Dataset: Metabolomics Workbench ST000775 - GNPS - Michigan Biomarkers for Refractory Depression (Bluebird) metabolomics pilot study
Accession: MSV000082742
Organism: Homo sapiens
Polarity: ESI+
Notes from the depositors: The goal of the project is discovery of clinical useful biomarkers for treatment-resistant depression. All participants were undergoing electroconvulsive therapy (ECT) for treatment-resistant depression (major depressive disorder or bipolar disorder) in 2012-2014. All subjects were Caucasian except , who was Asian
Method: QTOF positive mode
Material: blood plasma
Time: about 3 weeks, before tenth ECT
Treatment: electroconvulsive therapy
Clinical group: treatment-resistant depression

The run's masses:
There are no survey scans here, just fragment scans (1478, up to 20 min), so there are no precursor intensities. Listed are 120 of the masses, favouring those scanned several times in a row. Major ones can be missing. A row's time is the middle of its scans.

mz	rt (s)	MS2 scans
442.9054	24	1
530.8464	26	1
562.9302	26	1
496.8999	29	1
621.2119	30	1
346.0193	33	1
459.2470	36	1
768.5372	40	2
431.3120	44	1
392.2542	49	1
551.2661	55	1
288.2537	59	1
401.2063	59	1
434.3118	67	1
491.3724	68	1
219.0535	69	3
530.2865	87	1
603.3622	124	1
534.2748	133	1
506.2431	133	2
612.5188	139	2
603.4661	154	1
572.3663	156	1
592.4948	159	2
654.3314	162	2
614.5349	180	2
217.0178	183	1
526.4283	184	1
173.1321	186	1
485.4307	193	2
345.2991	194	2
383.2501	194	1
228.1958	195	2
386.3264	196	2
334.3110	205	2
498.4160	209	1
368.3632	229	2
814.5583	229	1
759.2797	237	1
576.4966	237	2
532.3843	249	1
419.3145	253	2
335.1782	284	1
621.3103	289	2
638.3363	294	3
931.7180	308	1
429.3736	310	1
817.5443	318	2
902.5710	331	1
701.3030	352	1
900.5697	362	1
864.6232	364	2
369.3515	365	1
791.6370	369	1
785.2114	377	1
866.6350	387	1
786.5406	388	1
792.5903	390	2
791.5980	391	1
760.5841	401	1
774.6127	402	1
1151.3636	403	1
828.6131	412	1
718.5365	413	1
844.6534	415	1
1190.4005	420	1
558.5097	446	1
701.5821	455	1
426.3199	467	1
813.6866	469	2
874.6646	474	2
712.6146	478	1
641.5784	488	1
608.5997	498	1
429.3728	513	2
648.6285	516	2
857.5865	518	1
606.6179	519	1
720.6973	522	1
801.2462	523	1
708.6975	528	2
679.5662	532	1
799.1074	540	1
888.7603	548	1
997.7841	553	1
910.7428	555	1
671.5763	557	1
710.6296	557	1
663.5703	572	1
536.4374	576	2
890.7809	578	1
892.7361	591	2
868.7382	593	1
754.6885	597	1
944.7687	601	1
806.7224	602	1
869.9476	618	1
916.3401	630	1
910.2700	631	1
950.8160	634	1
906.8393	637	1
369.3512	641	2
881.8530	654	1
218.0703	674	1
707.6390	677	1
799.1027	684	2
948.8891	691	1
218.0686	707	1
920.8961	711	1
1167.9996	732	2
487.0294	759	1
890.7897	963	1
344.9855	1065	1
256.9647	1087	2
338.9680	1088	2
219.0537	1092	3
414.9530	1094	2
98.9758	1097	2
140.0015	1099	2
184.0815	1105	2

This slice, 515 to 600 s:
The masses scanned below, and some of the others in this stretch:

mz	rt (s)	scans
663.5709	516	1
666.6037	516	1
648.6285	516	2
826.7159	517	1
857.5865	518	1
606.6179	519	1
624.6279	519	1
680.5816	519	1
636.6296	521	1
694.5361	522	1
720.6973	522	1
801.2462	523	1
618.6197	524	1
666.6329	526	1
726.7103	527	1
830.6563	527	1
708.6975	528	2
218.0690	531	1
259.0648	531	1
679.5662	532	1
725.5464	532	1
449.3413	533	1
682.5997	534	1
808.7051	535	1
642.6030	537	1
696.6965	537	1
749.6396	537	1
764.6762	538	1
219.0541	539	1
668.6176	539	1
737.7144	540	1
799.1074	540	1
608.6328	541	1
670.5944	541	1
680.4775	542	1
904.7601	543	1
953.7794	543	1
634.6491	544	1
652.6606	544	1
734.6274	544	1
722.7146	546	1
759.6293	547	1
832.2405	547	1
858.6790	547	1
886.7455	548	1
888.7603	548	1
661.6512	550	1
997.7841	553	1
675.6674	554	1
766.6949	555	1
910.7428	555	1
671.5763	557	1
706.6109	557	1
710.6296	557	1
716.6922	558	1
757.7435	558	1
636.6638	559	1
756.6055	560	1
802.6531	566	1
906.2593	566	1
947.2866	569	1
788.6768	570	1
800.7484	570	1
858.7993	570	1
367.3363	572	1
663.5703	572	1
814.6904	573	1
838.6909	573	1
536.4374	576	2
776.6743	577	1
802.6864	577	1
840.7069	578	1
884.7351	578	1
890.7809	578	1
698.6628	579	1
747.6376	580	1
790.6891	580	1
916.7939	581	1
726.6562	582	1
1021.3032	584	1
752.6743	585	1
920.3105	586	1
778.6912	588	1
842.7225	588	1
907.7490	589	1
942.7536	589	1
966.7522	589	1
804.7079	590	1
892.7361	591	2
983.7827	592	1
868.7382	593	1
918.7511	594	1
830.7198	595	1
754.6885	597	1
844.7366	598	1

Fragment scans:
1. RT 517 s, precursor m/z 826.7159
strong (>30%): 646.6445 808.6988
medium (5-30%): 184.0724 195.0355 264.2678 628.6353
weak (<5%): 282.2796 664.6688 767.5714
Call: C49H96NO8+; most likely C49H95NO8 as [M+H]+. No structure assigned.
Peaks: 264.2678 C18H34N+; 646.6445 C47H82+•; 808.6988 C49H94NO7+

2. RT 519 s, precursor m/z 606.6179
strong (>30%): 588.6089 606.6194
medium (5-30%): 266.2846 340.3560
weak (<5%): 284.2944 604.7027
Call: The ion is C40H80NO2+. Likely class: Sphingolipids.
Peaks: 266.2846 C18H36N+; 284.2944 C18H38NO+; 340.3560 C22H46NO+; 588.6089 C40H78NO+; 606.6194 C40H80NO2+ precursor

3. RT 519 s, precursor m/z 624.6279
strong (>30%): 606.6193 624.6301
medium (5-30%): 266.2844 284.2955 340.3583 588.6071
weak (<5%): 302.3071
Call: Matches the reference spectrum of Cer 40:0;O2: C40H81NO3, ion [M+H]+. Sum composition; the individual chains are not resolved.
Peaks: 266.2844 C18H36N+; 284.2955 C18H38NO+; 302.3071 C18H40NO2+; 340.3583 C22H46NO+; 588.6071 C40H78NO+; 606.6193 C40H80NO2+; 624.6301 C40H82NO3+ precursor

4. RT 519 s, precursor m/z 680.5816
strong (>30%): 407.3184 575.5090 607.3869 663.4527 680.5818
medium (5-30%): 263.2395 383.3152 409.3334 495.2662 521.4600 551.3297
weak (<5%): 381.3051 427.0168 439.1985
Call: The ion is C41H78NO6+.

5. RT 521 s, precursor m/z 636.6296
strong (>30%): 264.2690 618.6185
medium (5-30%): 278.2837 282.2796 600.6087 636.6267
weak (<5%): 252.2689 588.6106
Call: Cer 41:1;O2, C41H81NO3, [M+H]+; ceramide by its class-specific fragments.
Peaks: 264.2690 C18H34N+; 278.2837 C19H36N+; 282.2796 C18H36NO+; 600.6087 C41H78NO+; 618.6185 C41H80NO2+; 636.6267 C41H82NO3+ precursor

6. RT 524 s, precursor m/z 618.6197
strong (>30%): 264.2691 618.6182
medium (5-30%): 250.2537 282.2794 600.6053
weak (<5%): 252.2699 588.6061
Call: Appears at about the same time as scan 5, and together they fit one molecule, C41H81NO3, as [M+H]+ there and [M+H-H2O]+ here. That would make the ion C41H80NO2+.
Peaks: 250.2537 C17H32N+; 252.2699 C17H34N+; 264.2691 C18H34N+; 282.2794 C18H36NO+; 588.6061 C40H78NO+; 600.6053 C41H78NO+; 618.6182 C41H80NO2+ precursor

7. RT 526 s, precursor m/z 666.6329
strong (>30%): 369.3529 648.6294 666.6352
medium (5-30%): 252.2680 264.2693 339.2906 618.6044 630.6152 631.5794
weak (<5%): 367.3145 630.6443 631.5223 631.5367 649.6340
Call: Lipid Cer 42:1;O3 (C42H83NO4, [M+H]+); chains and positions are not fixed.
Peaks: 252.2680 C17H34N+; 264.2693 C18H34N+; 339.2906 C21H39O3+; 630.6152 C42H80NO2+; 648.6294 C42H82NO3+; 666.6352 C42H84NO4+ precursor

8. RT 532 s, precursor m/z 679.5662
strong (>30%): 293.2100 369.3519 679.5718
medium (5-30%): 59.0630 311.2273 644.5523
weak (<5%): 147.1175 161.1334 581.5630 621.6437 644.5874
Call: The ion is C45H75O4+.
Peaks: 293.2100 C18H29O3+; 369.3519 C27H45+; 679.5718 C45H75O4+ precursor

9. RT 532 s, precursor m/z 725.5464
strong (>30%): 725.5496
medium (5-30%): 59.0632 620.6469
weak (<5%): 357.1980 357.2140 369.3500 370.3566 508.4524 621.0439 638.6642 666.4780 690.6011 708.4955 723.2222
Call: The ion is C47H74NaO4+. Another ion of the same compound would help confirm this.

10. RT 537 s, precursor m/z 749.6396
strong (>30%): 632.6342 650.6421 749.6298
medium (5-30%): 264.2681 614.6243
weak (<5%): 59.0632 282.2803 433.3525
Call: Tentative formulas, best first: C45H85N2O6+ 0.14. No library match.

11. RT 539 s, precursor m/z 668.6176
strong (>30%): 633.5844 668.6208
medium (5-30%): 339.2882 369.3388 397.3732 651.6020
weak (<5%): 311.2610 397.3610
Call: DG 18:1_20:0, C41H78O5, [M+NH4]+; diacylglycerol by its class-specific fragments. Double-bond positions are not determined.
Peaks: 339.2882 C21H39O3+; 369.3388 C23H45O3+; 633.5844 C41H77O4+; 668.6208 C41H82NO5+ precursor

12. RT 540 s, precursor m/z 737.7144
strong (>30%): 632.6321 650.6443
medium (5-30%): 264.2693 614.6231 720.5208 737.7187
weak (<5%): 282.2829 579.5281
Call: Tentative formulas, best first: C46H93N2O4+ 0.26. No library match.

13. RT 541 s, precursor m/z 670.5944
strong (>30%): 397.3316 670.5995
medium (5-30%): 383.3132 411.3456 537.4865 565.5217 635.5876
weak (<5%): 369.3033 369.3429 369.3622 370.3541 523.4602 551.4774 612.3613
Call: Ion formula probably C40H80NO6+. Likely class: Glycerolipids.
Peaks: 369.3033 C22H41O4+; 397.3316 C24H45O4+; 411.3456 C25H47O4+; 537.4865 C34H65O4+; 565.5217 C36H69O4+; 670.5995 C40H80NO6+ precursor

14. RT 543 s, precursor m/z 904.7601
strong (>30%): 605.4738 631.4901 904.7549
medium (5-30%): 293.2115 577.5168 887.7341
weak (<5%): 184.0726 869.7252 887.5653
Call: [M+NH4]+ of C55H98O8. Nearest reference: TG 52:4;O2; the fit is partial.
Peaks: 293.2115 C18H29O3+; 577.5168 C37H69O4+; 631.4901 C39H67O6+; 887.7341 C55H99O8+; 904.7549 C55H102NO8+ precursor

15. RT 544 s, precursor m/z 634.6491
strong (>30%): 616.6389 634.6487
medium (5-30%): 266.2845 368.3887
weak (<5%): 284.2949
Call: The ion is C42H84NO2+.
Peaks: 266.2845 C18H36N+; 284.2949 C18H38NO+; 368.3887 C24H50NO+; 616.6389 C42H82NO+; 634.6487 C42H84NO2+ precursor

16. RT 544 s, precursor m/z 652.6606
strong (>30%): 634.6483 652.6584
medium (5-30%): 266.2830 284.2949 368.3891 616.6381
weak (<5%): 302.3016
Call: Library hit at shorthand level: Cer 42:0;O2 | C42H85NO3 | [M+H]+.
Peaks: 266.2830 C18H36N+; 284.2949 C18H38NO+; 368.3891 C24H50NO+; 616.6381 C42H82NO+; 634.6483 C42H84NO2+; 652.6584 C42H86NO3+ precursor

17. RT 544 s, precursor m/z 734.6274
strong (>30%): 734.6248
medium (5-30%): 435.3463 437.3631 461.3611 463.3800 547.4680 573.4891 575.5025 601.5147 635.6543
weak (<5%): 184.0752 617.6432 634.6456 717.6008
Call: triacylglycerol; TG 42:3; C45H80O6; [M+NH4]+. Sum composition; the individual chains are not resolved.
Peaks: 435.3463 C27H47O4+; 437.3631 C27H49O4+; 461.3611 C29H49O4+; 463.3800 C29H51O4+; 573.4891 C37H65O4+; 575.5025 C37H67O4+; 717.6008 C45H81O6+; 734.6248 C45H84NO6+ precursor

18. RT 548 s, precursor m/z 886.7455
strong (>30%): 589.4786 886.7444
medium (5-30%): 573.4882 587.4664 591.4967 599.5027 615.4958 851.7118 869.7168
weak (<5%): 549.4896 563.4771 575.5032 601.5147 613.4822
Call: The ion is C55H100NO7+. Likely class: Glycerolipids.
Peaks: 549.4896 C35H65O4+; 573.4882 C37H65O4+; 575.5032 C37H67O4+; 587.4664 C37H63O5+; 591.4967 C37H67O5+; 599.5027 C39H67O4+; 613.4822 C39H65O5+; 615.4958 C39H67O5+; 851.7118 C55H95O6+; 886.7444 C55H100NO7+ precursor

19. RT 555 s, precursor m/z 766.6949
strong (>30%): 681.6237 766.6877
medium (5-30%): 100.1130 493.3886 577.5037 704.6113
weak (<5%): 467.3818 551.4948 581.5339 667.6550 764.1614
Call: Ion formula probably C47H92NO6+.
Peaks: 681.6237 C46H81O3+; 766.6877 C47H92NO6+ precursor

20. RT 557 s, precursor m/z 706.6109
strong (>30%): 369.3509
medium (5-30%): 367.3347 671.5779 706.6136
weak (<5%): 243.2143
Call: Lipid CE 20:4;O (C47H76O3, [M+NH4]+); chains and positions are not fixed.
Peaks: 367.3347 C27H43+; 369.3509 C27H45+; 671.5779 C47H75O2+; 706.6136 C47H80NO3+ precursor

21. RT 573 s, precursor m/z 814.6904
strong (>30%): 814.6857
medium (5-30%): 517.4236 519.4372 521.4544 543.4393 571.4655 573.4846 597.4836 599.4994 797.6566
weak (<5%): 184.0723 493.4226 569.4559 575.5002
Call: The ion is best explained as C51H92NO6+.
Peaks: 493.4226 C31H57O4+; 517.4236 C33H57O4+; 521.4544 C33H61O4+; 543.4393 C35H59O4+; 569.4559 C37H61O4+; 814.6857 C51H92NO6+ precursor

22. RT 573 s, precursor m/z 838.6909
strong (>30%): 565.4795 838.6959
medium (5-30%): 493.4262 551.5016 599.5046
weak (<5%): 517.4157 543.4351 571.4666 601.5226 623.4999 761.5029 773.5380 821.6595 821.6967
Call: The ion is C53H92NO6+. A better scan would help confirm this.

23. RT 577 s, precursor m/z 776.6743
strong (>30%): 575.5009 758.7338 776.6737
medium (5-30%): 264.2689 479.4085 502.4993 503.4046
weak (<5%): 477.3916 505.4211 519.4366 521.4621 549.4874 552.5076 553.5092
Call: [M+NH4]+ of TG 45:3, C48H86O6 (rule-based lipid annotation). Only the total of carbons and double bonds is known.
Peaks: 264.2689 C18H34N+; 477.3916 C30H53O4+; 479.4085 C30H55O4+; 502.4993 C34H64NO+; 575.5009 C37H67O4+; 776.6737 C48H90NO6+ precursor

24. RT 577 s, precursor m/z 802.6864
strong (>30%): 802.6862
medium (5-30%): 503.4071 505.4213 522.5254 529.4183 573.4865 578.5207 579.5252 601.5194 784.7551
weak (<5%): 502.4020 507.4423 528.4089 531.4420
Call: Formula only (level 4): ion C50H92NO6+; adduct uncertain.
Peaks: 502.4020 C32H54O4+•; 503.4071 C32H55O4+; 507.4423 C32H59O4+; 522.5254 C34H68NO2+; 531.4420 C34H59O4+; 573.4865 C37H65O4+; 601.5194 C39H69O4+; 802.6862 C50H92NO6+ precursor

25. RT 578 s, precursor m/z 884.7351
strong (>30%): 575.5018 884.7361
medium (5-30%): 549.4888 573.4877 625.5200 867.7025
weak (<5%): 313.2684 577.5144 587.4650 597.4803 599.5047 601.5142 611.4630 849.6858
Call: The ion is C55H98NO7+. Likely class: Glycerolipids.
Peaks: 549.4888 C35H65O4+; 573.4877 C37H65O4+; 575.5018 C37H67O4+; 599.5047 C39H67O4+; 625.5200 C41H69O4+; 884.7361 C55H98NO7+ precursor

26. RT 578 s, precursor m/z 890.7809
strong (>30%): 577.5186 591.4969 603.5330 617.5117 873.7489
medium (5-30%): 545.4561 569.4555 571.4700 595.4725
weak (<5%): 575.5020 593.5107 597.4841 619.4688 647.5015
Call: The ion is C55H104NO7+.
Peaks: 545.4561 C35H61O4+; 575.5020 C37H67O4+; 577.5186 C37H69O4+; 591.4969 C37H67O5+; 603.5330 C39H71O4+; 617.5117 C39H69O5+

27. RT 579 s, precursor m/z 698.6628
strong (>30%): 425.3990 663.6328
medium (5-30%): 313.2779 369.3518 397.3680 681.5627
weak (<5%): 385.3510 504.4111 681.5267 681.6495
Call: Ion formula probably C43H88NO5+.
Peaks: 313.2779 C22H35N+•; 369.3518 C27H45+; 397.3680 C25H49O3+; 425.3990 C27H53O3+; 663.6328 C43H83O4+

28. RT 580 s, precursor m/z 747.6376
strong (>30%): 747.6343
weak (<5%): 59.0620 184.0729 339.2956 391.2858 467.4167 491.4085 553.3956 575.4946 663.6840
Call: Level 3: SM 37:0;O2 | C42H87N2O6P | [M+H]+. Only the total of carbons and double bonds is known.
Peaks: 184.0729 C5H15NO4P+; 575.4946 C32H68N2O4P+; 747.6343 C42H88N2O6P+ precursor

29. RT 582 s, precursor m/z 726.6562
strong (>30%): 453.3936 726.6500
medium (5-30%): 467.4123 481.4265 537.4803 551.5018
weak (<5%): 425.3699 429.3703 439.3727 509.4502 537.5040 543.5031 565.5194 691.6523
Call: Lipid: TG 41:0 (C44H84O6, [M+NH4]+). Sum composition; the individual chains are not resolved.
Peaks: 453.3936 C28H53O4+; 467.4123 C29H55O4+; 481.4265 C30H57O4+; 543.5031 C33H67O5+; 551.5018 C35H67O4+; 565.5194 C36H69O4+

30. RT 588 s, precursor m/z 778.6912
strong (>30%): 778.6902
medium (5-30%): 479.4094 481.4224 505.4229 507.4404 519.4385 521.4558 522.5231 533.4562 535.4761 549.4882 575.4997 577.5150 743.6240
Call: The ion is C48H92NO6+.
Peaks: 479.4094 C30H55O4+; 505.4229 C32H57O4+; 507.4404 C32H59O4+; 519.4385 C33H59O4+; 521.4558 C33H61O4+; 522.5231 C34H68NO2+; 533.4562 C34H61O4+; 535.4761 C34H63O4+; 549.4882 C35H65O4+; 778.6902 C48H92NO6+ precursor

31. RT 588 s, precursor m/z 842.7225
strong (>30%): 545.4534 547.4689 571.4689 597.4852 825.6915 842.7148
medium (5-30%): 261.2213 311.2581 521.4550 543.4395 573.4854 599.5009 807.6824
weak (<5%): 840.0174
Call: The ion is best explained as C53H96NO6+.
Peaks: 261.2213 C18H29O+; 311.2581 C19H35O3+; 521.4550 C33H61O4+; 543.4395 C35H59O4+; 573.4854 C37H65O4+; 597.4852 C39H65O4+; 599.5009 C39H67O4+; 807.6824 C53H91O5+

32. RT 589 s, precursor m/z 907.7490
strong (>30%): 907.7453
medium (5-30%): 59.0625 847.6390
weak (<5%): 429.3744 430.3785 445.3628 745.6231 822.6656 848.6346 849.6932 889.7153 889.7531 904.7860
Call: Ion formula probably C57H99N2O6+. Another ion of the same compound would help confirm this.

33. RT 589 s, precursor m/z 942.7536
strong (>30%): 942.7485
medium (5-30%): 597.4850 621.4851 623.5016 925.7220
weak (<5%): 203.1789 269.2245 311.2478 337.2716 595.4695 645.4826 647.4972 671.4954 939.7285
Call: The ion is C61H100NO6+. Likely class: Glycerolipids.
Peaks: 203.1789 C15H23+; 595.4695 C39H63O4+; 597.4850 C39H65O4+; 621.4851 C41H65O4+; 623.5016 C41H67O4+; 942.7485 C61H100NO6+ precursor

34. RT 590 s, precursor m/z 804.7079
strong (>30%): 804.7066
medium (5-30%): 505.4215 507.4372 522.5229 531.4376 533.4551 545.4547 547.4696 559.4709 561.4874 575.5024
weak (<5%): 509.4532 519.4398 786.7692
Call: The ion is C50H94NO6+. Likely class: Glycerolipids.
Peaks: 519.4398 C33H59O4+; 522.5229 C34H68NO2+; 533.4551 C34H61O4+; 545.4547 C35H61O4+; 547.4696 C35H63O4+; 559.4709 C36H63O4+; 561.4874 C36H65O4+; 575.5024 C37H67O4+; 804.7066 C50H94NO6+ precursor

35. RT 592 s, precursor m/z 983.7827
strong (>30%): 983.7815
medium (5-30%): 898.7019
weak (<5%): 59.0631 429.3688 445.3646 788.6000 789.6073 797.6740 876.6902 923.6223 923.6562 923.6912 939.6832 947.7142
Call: The ion is C63H103N2O6+. Another ion of the same compound would help confirm this.
Peaks: 429.3688 C24H49N2O4+; 445.3646 C24H49N2O5+; 788.6000 C51H80O6+•; 789.6073 C51H81O6+; 797.6740 C50H89N2O5+; 983.7815 C63H103N2O6+ precursor

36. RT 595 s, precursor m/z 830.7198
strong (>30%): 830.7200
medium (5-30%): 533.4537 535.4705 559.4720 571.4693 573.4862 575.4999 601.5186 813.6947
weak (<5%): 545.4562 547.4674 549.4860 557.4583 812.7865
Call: Lipid: TG 49:4 (C52H92O6, [M+NH4]+). Sum composition; the individual chains are not resolved.
Peaks: 533.4537 C34H61O4+; 535.4705 C34H63O4+; 545.4562 C35H61O4+; 549.4860 C35H65O4+; 557.4583 C36H61O4+; 559.4720 C36H63O4+; 571.4693 C37H63O4+; 573.4862 C37H65O4+; 601.5186 C39H69O4+; 813.6947 C52H93O6+; 830.7200 C52H96NO6+ precursor

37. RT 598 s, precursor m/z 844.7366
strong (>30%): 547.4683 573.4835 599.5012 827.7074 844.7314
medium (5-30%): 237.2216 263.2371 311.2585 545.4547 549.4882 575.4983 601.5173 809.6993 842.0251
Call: Formula only (level 4): ion C53H98NO6+; adduct uncertain.
Peaks: 237.2216 C16H29O+; 263.2371 C18H31O+; 311.2585 C19H35O3+; 545.4547 C35H61O4+; 549.4882 C35H65O4+; 599.5012 C39H67O4+; 601.5173 C39H69O4+; 809.6993 C53H93O5+; 844.7314 C53H98NO6+ precursor

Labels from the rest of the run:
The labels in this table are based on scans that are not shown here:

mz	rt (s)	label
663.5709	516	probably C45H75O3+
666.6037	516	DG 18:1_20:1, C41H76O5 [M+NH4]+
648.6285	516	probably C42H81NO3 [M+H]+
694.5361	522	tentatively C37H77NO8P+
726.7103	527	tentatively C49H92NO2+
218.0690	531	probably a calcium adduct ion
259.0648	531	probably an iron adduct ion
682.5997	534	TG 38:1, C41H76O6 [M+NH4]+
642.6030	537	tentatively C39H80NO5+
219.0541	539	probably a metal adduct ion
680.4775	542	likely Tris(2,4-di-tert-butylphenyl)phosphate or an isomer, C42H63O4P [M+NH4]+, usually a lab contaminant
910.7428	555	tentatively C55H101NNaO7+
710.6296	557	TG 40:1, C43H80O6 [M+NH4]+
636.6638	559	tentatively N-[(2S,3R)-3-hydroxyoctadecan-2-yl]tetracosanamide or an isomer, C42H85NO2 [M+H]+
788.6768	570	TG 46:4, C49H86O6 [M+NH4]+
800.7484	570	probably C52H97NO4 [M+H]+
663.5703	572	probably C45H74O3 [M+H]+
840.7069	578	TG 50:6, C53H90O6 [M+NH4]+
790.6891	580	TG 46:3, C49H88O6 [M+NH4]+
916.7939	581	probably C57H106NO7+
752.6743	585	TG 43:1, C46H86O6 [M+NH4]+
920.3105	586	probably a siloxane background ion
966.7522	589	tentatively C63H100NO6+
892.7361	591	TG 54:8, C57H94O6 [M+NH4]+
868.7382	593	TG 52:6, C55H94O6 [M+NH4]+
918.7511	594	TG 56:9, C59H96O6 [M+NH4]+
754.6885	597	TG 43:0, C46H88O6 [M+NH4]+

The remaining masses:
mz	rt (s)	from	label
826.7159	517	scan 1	probably C49H95NO8 [M+H]+
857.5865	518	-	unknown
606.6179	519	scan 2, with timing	probably [M+H-H2O]+ of the molecule that gives 624.6279 (putatively Cer 40:0;O2)
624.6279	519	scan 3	putatively Cer 40:0;O2, C40H81NO3 [M+H]+
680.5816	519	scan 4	probably C41H78NO6+
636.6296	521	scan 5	Cer 41:1;O2, C41H81NO3 [M+H]+
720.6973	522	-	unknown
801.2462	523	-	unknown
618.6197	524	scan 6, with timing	probably [M+H-H2O]+ of the molecule that gives 636.6296 (Cer 41:1;O2)
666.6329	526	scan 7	Cer 42:1;O3, C42H83NO4 [M+H]+
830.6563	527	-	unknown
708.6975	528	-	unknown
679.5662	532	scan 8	C45H75O4+
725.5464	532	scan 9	probably C47H74NaO4+
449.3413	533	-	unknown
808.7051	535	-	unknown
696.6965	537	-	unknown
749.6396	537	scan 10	unknown
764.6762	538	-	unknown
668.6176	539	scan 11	DG 18:1_20:0, C41H78O5 [M+NH4]+
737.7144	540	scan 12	unknown
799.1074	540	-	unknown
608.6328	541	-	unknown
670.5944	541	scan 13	tentatively C40H80NO6+
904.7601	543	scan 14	tentatively TG 52:4;O2 or an isomer, C55H98O8 [M+NH4]+
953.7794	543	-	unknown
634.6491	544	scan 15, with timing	probably [M+H-H2O]+ of the molecule that gives 652.6606 (putatively Cer 42:0;O2)
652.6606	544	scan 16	putatively Cer 42:0;O2, C42H85NO3 [M+H]+
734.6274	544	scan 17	TG 42:3, C45H80O6 [M+NH4]+
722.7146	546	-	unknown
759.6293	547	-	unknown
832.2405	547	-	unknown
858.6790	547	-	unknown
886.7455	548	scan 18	C55H100NO7+
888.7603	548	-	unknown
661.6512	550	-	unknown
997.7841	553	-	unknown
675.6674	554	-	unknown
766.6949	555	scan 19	tentatively C47H92NO6+
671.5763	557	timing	probably [M+H-H2O]+ of the molecule that gives 706.6109 (CE 20:4;O)
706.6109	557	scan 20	CE 20:4;O, C47H76O3 [M+NH4]+
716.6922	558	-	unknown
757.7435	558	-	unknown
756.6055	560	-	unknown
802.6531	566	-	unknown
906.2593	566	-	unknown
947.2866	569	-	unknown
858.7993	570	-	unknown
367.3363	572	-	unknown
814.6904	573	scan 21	C51H92NO6+
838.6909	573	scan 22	probably C53H92NO6+
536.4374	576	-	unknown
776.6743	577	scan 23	TG 45:3, C48H86O6 [M+NH4]+
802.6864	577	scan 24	C50H92NO6+
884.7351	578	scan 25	C55H98NO7+
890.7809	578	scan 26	C55H104NO7+
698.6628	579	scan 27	tentatively C43H88NO5+
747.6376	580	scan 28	SM 37:0;O2, C42H87N2O6P [M+H]+
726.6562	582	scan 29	TG 41:0, C44H84O6 [M+NH4]+
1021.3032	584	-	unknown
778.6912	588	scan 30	C48H92NO6+
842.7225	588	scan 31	C53H96NO6+
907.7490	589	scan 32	tentatively C57H99N2O6+
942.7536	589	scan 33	C61H100NO6+
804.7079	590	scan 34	C50H94NO6+
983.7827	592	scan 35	probably C63H103N2O6+
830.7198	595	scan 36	TG 49:4, C52H92O6 [M+NH4]+
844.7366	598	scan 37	C53H98NO6+

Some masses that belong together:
- At 519 s, 2 masses probably come from one molecule, putatively Cer 40:0;O2 (C40H81NO3): 624.6279 [M+H]+ and 606.6179 [M+H-H2O]+.
- At 521 s, 2 masses probably come from one molecule, Cer 41:1;O2 (C41H81NO3): 636.6296 [M+H]+ and 618.6197 [M+H-H2O]+.
- At 544 s, 2 masses probably come from one molecule, putatively Cer 42:0;O2 (C42H85NO3): 652.6606 [M+H]+ and 634.6491 [M+H-H2O]+.
- At 557 s, 2 masses probably come from one molecule, CE 20:4;O (C47H76O3): 706.6109 [M+NH4]+ and 671.5763 [M+H-H2O]+.